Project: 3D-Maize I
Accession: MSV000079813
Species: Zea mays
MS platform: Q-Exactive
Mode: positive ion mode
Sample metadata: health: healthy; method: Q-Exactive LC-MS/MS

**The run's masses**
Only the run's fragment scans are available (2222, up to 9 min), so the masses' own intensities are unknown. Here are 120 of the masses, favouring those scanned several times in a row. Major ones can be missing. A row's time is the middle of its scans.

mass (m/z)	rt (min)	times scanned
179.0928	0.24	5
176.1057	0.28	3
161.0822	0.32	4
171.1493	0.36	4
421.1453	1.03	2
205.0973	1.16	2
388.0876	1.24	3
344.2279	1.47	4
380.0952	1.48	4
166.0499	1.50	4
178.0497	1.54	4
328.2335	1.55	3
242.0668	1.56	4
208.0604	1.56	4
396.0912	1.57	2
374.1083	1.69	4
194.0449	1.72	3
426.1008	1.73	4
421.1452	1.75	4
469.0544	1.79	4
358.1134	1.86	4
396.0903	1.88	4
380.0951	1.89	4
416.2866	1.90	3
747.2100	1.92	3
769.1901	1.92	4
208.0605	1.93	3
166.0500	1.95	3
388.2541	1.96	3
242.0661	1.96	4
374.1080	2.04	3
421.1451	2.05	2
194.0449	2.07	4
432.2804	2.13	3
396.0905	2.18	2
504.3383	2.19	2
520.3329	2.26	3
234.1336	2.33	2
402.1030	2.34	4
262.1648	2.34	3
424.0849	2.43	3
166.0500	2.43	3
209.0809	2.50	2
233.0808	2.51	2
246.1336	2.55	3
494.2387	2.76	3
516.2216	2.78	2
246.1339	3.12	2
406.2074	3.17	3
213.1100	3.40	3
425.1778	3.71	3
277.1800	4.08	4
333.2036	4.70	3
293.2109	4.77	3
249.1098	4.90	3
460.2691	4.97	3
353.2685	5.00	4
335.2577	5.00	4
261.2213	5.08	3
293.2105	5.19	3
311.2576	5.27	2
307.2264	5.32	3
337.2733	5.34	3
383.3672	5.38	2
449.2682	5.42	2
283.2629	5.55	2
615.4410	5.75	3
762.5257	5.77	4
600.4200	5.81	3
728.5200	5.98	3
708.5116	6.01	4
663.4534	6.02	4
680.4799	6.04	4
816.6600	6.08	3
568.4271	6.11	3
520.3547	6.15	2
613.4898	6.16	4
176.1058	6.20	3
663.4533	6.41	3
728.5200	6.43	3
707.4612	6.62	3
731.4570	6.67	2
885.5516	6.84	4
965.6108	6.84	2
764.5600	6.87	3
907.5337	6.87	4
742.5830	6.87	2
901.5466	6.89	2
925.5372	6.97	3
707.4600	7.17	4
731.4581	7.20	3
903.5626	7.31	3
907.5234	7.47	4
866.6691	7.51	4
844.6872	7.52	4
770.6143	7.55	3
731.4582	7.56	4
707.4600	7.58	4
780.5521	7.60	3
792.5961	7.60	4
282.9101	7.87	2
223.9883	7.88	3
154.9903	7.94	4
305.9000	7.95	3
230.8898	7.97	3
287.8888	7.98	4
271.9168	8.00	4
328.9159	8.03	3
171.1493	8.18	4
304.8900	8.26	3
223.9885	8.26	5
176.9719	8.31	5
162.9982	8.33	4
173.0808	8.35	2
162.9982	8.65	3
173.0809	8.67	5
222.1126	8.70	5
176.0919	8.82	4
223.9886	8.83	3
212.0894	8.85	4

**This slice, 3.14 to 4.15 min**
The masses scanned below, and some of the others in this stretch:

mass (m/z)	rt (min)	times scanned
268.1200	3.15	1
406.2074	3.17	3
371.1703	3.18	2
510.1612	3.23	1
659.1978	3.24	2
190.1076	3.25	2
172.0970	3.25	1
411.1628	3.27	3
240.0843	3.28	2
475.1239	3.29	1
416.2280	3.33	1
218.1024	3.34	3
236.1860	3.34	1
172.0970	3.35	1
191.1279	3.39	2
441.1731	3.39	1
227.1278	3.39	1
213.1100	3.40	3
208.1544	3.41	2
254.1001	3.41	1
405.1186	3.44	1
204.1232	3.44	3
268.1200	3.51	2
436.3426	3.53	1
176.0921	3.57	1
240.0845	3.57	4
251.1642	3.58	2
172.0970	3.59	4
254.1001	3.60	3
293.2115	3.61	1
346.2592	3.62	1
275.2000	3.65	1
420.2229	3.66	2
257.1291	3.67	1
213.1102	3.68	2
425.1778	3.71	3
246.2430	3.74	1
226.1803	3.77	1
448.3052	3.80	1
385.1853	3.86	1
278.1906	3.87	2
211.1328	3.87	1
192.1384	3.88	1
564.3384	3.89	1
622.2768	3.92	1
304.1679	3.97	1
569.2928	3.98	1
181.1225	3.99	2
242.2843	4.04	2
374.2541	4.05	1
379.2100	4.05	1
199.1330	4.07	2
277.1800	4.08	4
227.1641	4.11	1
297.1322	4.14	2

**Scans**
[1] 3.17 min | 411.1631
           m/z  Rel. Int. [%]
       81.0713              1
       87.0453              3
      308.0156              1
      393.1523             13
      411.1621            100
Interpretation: Likely formula C18H28O9 ([M+Na]+, ion C18H28NaO9+). Another ion of the same compound would help confirm this. Estimated probability 0.91.
Peaks: 87.0453: C4H7O2+; 393.1523: C18H26NaO8+; 411.1621: C18H28NaO9+ precursor

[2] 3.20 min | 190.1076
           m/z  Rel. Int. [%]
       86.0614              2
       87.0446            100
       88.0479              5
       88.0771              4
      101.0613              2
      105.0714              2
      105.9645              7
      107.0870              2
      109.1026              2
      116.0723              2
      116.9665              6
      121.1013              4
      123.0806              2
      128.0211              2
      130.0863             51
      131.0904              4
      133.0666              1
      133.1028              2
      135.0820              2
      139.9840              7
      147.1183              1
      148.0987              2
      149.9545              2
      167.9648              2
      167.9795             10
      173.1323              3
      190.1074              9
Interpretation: The ion is C8H16NO4+. Estimated probability 1.00.
Peaks: 87.0446: C4H7O2+; 130.0863: C6H12NO2+; 190.1074: C8H16NO4+ precursor

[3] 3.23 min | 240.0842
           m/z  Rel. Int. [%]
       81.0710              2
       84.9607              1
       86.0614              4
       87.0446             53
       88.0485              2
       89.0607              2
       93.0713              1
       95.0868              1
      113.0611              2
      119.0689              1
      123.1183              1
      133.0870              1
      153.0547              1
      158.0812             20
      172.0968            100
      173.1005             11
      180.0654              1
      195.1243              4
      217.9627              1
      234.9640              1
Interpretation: Likely formula C9H15NO5 ([M+Na]+, ion C9H15NNaO5+). Estimated probability 0.92. Class: Carboxylic acids and derivatives. Another ion of the same compound would help confirm this.
Peaks: 87.0446: C4H7O2+; 158.0812: C7H12NO3+; 172.0968: C8H14NO3+

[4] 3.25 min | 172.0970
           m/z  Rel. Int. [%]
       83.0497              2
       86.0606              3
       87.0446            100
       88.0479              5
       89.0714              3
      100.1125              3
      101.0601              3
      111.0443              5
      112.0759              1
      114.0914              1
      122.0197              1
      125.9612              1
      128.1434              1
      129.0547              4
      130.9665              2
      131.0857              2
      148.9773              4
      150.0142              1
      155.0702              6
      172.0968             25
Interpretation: The ion is C8H14NO3+. Estimated probability 0.99.
Peaks: 87.0446: C4H7O2+; 111.0443: C6H7O2+; 155.0702: C8H11O3+; 172.0968: C8H14NO3+ precursor

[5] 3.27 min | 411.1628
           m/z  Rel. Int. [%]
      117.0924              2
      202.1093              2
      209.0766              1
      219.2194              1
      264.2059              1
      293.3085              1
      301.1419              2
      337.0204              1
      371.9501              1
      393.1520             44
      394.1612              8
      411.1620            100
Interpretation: Likely formula C18H28O9 ([M+Na]+, ion C18H28NaO9+). Another ion of the same compound would help confirm this. Estimated probability 0.91.
Peaks: 393.1520: C18H26NaO8+; 394.1612: C18H27NaO8+•; 411.1620: C18H28NaO9+ precursor

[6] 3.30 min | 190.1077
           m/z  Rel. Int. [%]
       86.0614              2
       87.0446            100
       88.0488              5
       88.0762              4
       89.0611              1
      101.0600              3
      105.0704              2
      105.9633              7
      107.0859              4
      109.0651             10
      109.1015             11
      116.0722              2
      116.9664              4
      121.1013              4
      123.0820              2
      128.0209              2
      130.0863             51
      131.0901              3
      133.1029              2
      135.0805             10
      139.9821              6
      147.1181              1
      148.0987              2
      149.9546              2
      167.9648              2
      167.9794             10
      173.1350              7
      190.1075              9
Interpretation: The ion is C8H16NO4+. Estimated probability 1.00. Class: Carboxylic acids and derivatives.
Peaks: 87.0446: C4H7O2+; 109.0651: C7H9O+; 130.0863: C6H12NO2+; 190.1075: C8H16NO4+ precursor

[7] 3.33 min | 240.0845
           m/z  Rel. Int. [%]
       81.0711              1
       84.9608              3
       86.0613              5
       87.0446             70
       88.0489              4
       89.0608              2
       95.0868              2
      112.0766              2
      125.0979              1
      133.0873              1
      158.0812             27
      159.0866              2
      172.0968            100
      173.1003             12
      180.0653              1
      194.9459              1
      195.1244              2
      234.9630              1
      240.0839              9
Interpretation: Likely formula C9H15NO5 ([M+Na]+, ion C9H15NNaO5+). Estimated probability 0.92. Class: Carboxylic acids and derivatives. Another ion of the same compound would help confirm this.
Peaks: 87.0446: C4H7O2+; 158.0812: C7H12NO3+; 172.0968: C8H14NO3+; 240.0839: C9H15NNaO5+ precursor

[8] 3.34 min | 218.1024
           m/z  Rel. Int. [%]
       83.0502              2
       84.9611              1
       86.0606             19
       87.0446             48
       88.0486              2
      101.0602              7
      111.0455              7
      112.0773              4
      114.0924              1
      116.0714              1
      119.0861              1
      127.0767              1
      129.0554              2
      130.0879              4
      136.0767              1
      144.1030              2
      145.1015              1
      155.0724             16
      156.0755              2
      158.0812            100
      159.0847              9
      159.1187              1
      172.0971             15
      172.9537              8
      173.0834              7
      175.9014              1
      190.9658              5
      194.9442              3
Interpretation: Likely formula C9H15NO5 ([M+H]+, ion C9H16NO5+). Estimated probability 0.98. Class: Carboxylic acids and derivatives.
Peaks: 86.0606: C4H8NO+; 87.0446: C4H7O2+; 101.0602: C5H9O2+; 158.0812: C7H12NO3+; 172.0971: C8H14NO3+
Structure candidates for C9H15NO5 [M+H]+, most likely first: 2-[2-acetyloxyethyl(formyl)amino]ethyl acetate, CC(=O)OCCN(C=O)CCOC(C)=O, p=0.11; none of these, p=0.89

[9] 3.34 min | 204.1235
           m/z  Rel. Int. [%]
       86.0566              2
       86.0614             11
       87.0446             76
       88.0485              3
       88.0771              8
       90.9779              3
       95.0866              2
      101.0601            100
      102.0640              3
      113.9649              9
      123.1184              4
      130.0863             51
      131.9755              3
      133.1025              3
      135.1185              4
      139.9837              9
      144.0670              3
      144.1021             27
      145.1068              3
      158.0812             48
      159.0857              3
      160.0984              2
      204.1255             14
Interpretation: The ion is C9H18NO4+. Estimated probability 0.99. Class: Carboxylic acids and derivatives.
Peaks: 87.0446: C4H7O2+; 101.0601: C5H9O2+; 130.0863: C6H12NO2+; 144.1021: C7H14NO2+; 158.0812: C7H12NO3+; 204.1255: C9H18NO4+ precursor

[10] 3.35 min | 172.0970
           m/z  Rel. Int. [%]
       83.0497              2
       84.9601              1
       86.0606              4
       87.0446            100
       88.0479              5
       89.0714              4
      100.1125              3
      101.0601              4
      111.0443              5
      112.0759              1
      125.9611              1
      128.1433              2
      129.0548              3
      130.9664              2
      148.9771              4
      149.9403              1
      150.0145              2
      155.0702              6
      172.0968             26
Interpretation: The ion is C8H14NO3+. Estimated probability 0.99.
Peaks: 87.0446: C4H7O2+; 111.0443: C6H7O2+; 155.0702: C8H11O3+; 172.0968: C8H14NO3+ precursor

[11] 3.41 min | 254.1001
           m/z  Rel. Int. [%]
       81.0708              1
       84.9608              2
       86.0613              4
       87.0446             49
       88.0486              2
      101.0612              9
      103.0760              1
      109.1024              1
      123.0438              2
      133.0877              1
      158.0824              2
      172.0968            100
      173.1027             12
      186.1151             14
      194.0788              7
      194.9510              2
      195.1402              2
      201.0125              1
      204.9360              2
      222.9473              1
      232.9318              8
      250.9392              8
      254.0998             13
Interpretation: Likely formula C10H17NO5 ([M+Na]+, ion C10H17NNaO5+). Estimated probability 0.91. Class: Carboxylic acids and derivatives. Another ion of the same compound would help confirm this.
Peaks: 86.0613: C4H8NO+; 87.0446: C4H7O2+; 172.0968: C8H14NO3+; 194.0788: C8H13NNaO3+; 254.0998: C10H17NNaO5+ precursor

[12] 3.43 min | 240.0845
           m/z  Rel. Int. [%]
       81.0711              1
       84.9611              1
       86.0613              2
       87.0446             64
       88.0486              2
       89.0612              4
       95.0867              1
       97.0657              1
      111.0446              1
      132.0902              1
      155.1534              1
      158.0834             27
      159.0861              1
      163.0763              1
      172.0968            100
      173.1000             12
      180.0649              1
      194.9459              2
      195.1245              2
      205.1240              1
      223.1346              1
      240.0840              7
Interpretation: Likely formula C9H15NO5 ([M+Na]+, ion C9H15NNaO5+). Another ion of the same compound would help confirm this. Estimated probability 0.92.
Peaks: 87.0446: C4H7O2+; 172.0968: C8H14NO3+; 240.0840: C9H15NNaO5+ precursor

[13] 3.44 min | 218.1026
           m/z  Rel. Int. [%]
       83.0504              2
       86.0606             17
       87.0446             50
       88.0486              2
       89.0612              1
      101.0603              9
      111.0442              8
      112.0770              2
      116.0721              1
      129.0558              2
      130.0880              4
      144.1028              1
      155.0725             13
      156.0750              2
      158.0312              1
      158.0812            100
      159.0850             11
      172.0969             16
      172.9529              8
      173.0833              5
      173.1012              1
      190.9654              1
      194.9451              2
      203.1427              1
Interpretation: Likely formula C9H15NO5 ([M+H]+, ion C9H16NO5+). Estimated probability 0.98.
Peaks: 86.0606: C4H8NO+; 87.0446: C4H7O2+; 101.0603: C5H9O2+; 111.0442: C6H7O2+; 158.0812: C7H12NO3+; 172.0969: C8H14NO3+
Structure candidates for C9H15NO5 [M+H]+, most likely first: 2-[2-acetyloxyethyl(formyl)amino]ethyl acetate, CC(=O)OCCN(C=O)CCOC(C)=O, p=0.11; none of these, p=0.89

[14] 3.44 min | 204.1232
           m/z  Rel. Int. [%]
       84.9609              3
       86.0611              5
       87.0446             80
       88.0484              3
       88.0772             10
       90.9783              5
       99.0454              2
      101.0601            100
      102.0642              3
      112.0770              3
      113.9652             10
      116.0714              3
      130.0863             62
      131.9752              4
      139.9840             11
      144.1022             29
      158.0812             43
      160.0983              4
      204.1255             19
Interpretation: The ion is C9H18NO4+. Estimated probability 0.99. Class: Carboxylic acids and derivatives.
Peaks: 86.0611: C4H8NO+; 87.0446: C4H7O2+; 101.0601: C5H9O2+; 130.0863: C6H12NO2+; 144.1022: C7H14NO2+; 158.0812: C7H12NO3+; 204.1255: C9H18NO4+ precursor

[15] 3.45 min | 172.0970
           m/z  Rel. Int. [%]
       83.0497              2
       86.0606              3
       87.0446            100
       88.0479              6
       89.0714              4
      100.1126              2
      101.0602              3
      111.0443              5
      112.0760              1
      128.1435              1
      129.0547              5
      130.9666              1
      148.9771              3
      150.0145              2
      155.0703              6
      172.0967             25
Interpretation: The ion is C8H14NO3+. Estimated probability 0.99.
Peaks: 87.0446: C4H7O2+; 111.0443: C6H7O2+; 129.0547: C6H9O3+; 155.0703: C8H11O3+; 172.0967: C8H14NO3+ precursor

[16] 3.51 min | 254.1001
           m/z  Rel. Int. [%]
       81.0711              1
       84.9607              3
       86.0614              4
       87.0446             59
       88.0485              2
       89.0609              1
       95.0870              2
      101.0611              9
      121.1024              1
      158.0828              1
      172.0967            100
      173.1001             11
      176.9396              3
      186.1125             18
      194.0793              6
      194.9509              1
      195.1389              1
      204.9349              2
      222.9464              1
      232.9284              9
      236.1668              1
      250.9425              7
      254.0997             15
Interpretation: Likely formula C10H17NO5 ([M+Na]+, ion C10H17NNaO5+). Estimated probability 0.91. Class: Carboxylic acids and derivatives. Another ion of the same compound would help confirm this.
Peaks: 87.0446: C4H7O2+; 172.0967: C8H14NO3+; 186.1125: C9H16NO3+; 194.0793: C8H13NNaO3+; 254.0997: C10H17NNaO5+ precursor

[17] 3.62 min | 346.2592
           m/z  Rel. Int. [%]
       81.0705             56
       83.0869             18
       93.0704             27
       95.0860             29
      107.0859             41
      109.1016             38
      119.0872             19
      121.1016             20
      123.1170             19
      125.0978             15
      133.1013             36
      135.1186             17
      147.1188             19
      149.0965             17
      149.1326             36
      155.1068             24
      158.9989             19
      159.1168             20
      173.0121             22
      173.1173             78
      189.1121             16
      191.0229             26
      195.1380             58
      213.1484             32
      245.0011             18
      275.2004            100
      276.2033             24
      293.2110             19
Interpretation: Likely formula C18H32O5 ([M+NH4]+, ion C18H36NO5+). Estimated probability 0.96. Class: Fatty Acyls.
Peaks: 81.0705: C6H9+; 93.0704: C7H9+; 95.0860: C7H11+; 107.0859: C8H11+; 109.1016: C8H13+; 121.1016: C9H13+; 123.1170: C9H15+; 133.1013: C10H13+; 149.0965: C10H13O+; 149.1326: C11H17+; 155.1068: C9H15O2+; 159.1168: C12H15+; 173.1173: C9H17O3+; 189.1121: C9H17O4+; 213.1484: C12H21O3+; 275.2004: C18H27O2+; 293.2110: C18H29O3+

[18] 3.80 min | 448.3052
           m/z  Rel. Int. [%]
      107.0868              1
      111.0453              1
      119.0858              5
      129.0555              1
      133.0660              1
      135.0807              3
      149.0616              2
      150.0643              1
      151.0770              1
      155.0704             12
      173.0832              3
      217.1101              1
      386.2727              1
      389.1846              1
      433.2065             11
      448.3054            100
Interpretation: Fragments with one fitting formula: 135.0807 C9H11O+, 129.0555 C6H9O3+, 119.0858 C9H11+.

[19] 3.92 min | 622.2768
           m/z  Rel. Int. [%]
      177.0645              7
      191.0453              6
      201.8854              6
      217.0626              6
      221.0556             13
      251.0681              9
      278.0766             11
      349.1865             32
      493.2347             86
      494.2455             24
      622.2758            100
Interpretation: Mass differences fit C5H7NO3 to 493.2347. Tentative formulas, best first: C29H46NNaO10P+, score 0.15.

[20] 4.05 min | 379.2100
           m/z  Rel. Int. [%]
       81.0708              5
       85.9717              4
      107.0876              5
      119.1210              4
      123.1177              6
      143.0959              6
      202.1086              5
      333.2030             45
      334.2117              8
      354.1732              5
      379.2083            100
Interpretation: Best ion formula, uncertain: C19H32NaO6+.

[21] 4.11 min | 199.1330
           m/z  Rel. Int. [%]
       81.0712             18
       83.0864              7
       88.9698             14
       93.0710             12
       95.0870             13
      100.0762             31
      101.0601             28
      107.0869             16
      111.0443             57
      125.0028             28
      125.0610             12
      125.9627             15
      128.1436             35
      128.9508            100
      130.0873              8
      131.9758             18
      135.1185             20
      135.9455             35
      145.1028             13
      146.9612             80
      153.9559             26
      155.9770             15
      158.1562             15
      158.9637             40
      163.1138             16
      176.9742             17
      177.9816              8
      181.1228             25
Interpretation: The ion is C11H19O3+. A better scan would help confirm this. Some main peaks are unassigned, so the spectrum may be mixed.

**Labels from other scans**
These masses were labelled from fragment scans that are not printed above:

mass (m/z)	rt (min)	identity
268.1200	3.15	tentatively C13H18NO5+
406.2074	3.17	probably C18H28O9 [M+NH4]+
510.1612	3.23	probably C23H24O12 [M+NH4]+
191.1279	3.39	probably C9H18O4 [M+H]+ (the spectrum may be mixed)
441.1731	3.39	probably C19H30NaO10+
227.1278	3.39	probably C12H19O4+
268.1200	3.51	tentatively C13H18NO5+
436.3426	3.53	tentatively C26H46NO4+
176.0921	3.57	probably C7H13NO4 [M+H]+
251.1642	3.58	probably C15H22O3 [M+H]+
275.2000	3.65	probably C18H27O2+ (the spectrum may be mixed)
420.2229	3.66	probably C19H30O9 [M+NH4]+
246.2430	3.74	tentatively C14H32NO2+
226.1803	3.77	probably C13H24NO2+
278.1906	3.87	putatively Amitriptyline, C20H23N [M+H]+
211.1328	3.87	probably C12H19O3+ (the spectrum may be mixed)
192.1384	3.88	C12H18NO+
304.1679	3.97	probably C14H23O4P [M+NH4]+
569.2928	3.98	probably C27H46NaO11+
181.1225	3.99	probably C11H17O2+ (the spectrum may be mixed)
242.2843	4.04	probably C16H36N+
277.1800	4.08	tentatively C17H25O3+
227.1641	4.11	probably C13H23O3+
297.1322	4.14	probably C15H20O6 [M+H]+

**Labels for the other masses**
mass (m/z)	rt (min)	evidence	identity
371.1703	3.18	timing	probably [M+H-H2O]+ of the molecule that gives 406.2074 (C18H28O9)
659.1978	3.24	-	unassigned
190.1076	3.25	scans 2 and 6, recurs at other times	C8H16NO4+ (perhaps background, or a peak's tail)
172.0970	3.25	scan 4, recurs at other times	C8H14NO3+ (perhaps background, or a peak's tail)
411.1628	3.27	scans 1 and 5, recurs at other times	probably C18H28O9 [M+Na]+ (perhaps background, or a peak's tail)
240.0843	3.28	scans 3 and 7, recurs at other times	probably C9H15NO5 [M+Na]+ (perhaps background, or a peak's tail)
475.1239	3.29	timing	probably [M+H-H2O]+ of the molecule that gives 510.1612 (C23H24O12)
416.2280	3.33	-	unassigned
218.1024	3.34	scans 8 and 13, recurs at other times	probably C9H15NO5 [M+H]+ (perhaps background, or a peak's tail)
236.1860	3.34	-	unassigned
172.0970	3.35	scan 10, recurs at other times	C8H14NO3+ (perhaps background, or a peak's tail)
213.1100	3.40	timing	probably [M+Na]+ of the molecule that gives 191.1279 (C9H18O4)
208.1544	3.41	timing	probably [M+NH4]+ of the molecule that gives 191.1279 (C9H18O4)
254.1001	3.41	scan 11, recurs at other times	probably C10H17NO5 [M+Na]+ (perhaps background, or a peak's tail)
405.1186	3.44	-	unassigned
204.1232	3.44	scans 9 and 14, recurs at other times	C9H18NO4+ (perhaps background, or a peak's tail)
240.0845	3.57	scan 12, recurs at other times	probably C9H15NO5 [M+Na]+ (perhaps background, or a peak's tail)
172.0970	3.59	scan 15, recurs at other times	C8H14NO3+ (perhaps background, or a peak's tail)
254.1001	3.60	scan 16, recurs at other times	probably C10H17NO5 [M+Na]+ (perhaps background, or a peak's tail)
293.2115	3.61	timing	probably [M+H-2H2O]+ of the molecule that gives 346.2592 (C18H32O5)
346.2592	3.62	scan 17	probably C18H32O5 [M+NH4]+
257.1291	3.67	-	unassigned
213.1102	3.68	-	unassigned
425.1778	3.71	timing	probably [M+Na]+ of the molecule that gives 420.2229 (C19H30O9)
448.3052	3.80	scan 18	unassigned
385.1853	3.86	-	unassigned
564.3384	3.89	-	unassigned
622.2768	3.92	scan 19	unassigned
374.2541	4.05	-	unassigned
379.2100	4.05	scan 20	tentatively C19H32NaO6+
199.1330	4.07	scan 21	probably C11H19O3+ (the spectrum may be mixed)

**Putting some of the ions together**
- At 3.17 min, 2 masses probably come from one molecule, C18H28O9: 406.2074 [M+NH4]+ and 371.1703 [M+H-H2O]+.
- At 3.23 min, 2 masses probably come from one molecule, C23H24O12: 510.1612 [M+NH4]+ and 475.1239 [M+H-H2O]+.
- At 3.39 min, 3 masses probably come from one molecule, C9H18O4: 191.1279 [M+H]+, 213.1100 [M+Na]+ and 208.1544 [M+NH4]+.
- At 3.62 min, 2 masses probably come from one molecule, C18H32O5: 346.2592 [M+NH4]+ and 293.2115 [M+H-2H2O]+.
- At 3.66 min, 2 masses probably come from one molecule, C19H30O9: 420.2229 [M+NH4]+ and 425.1778 [M+Na]+.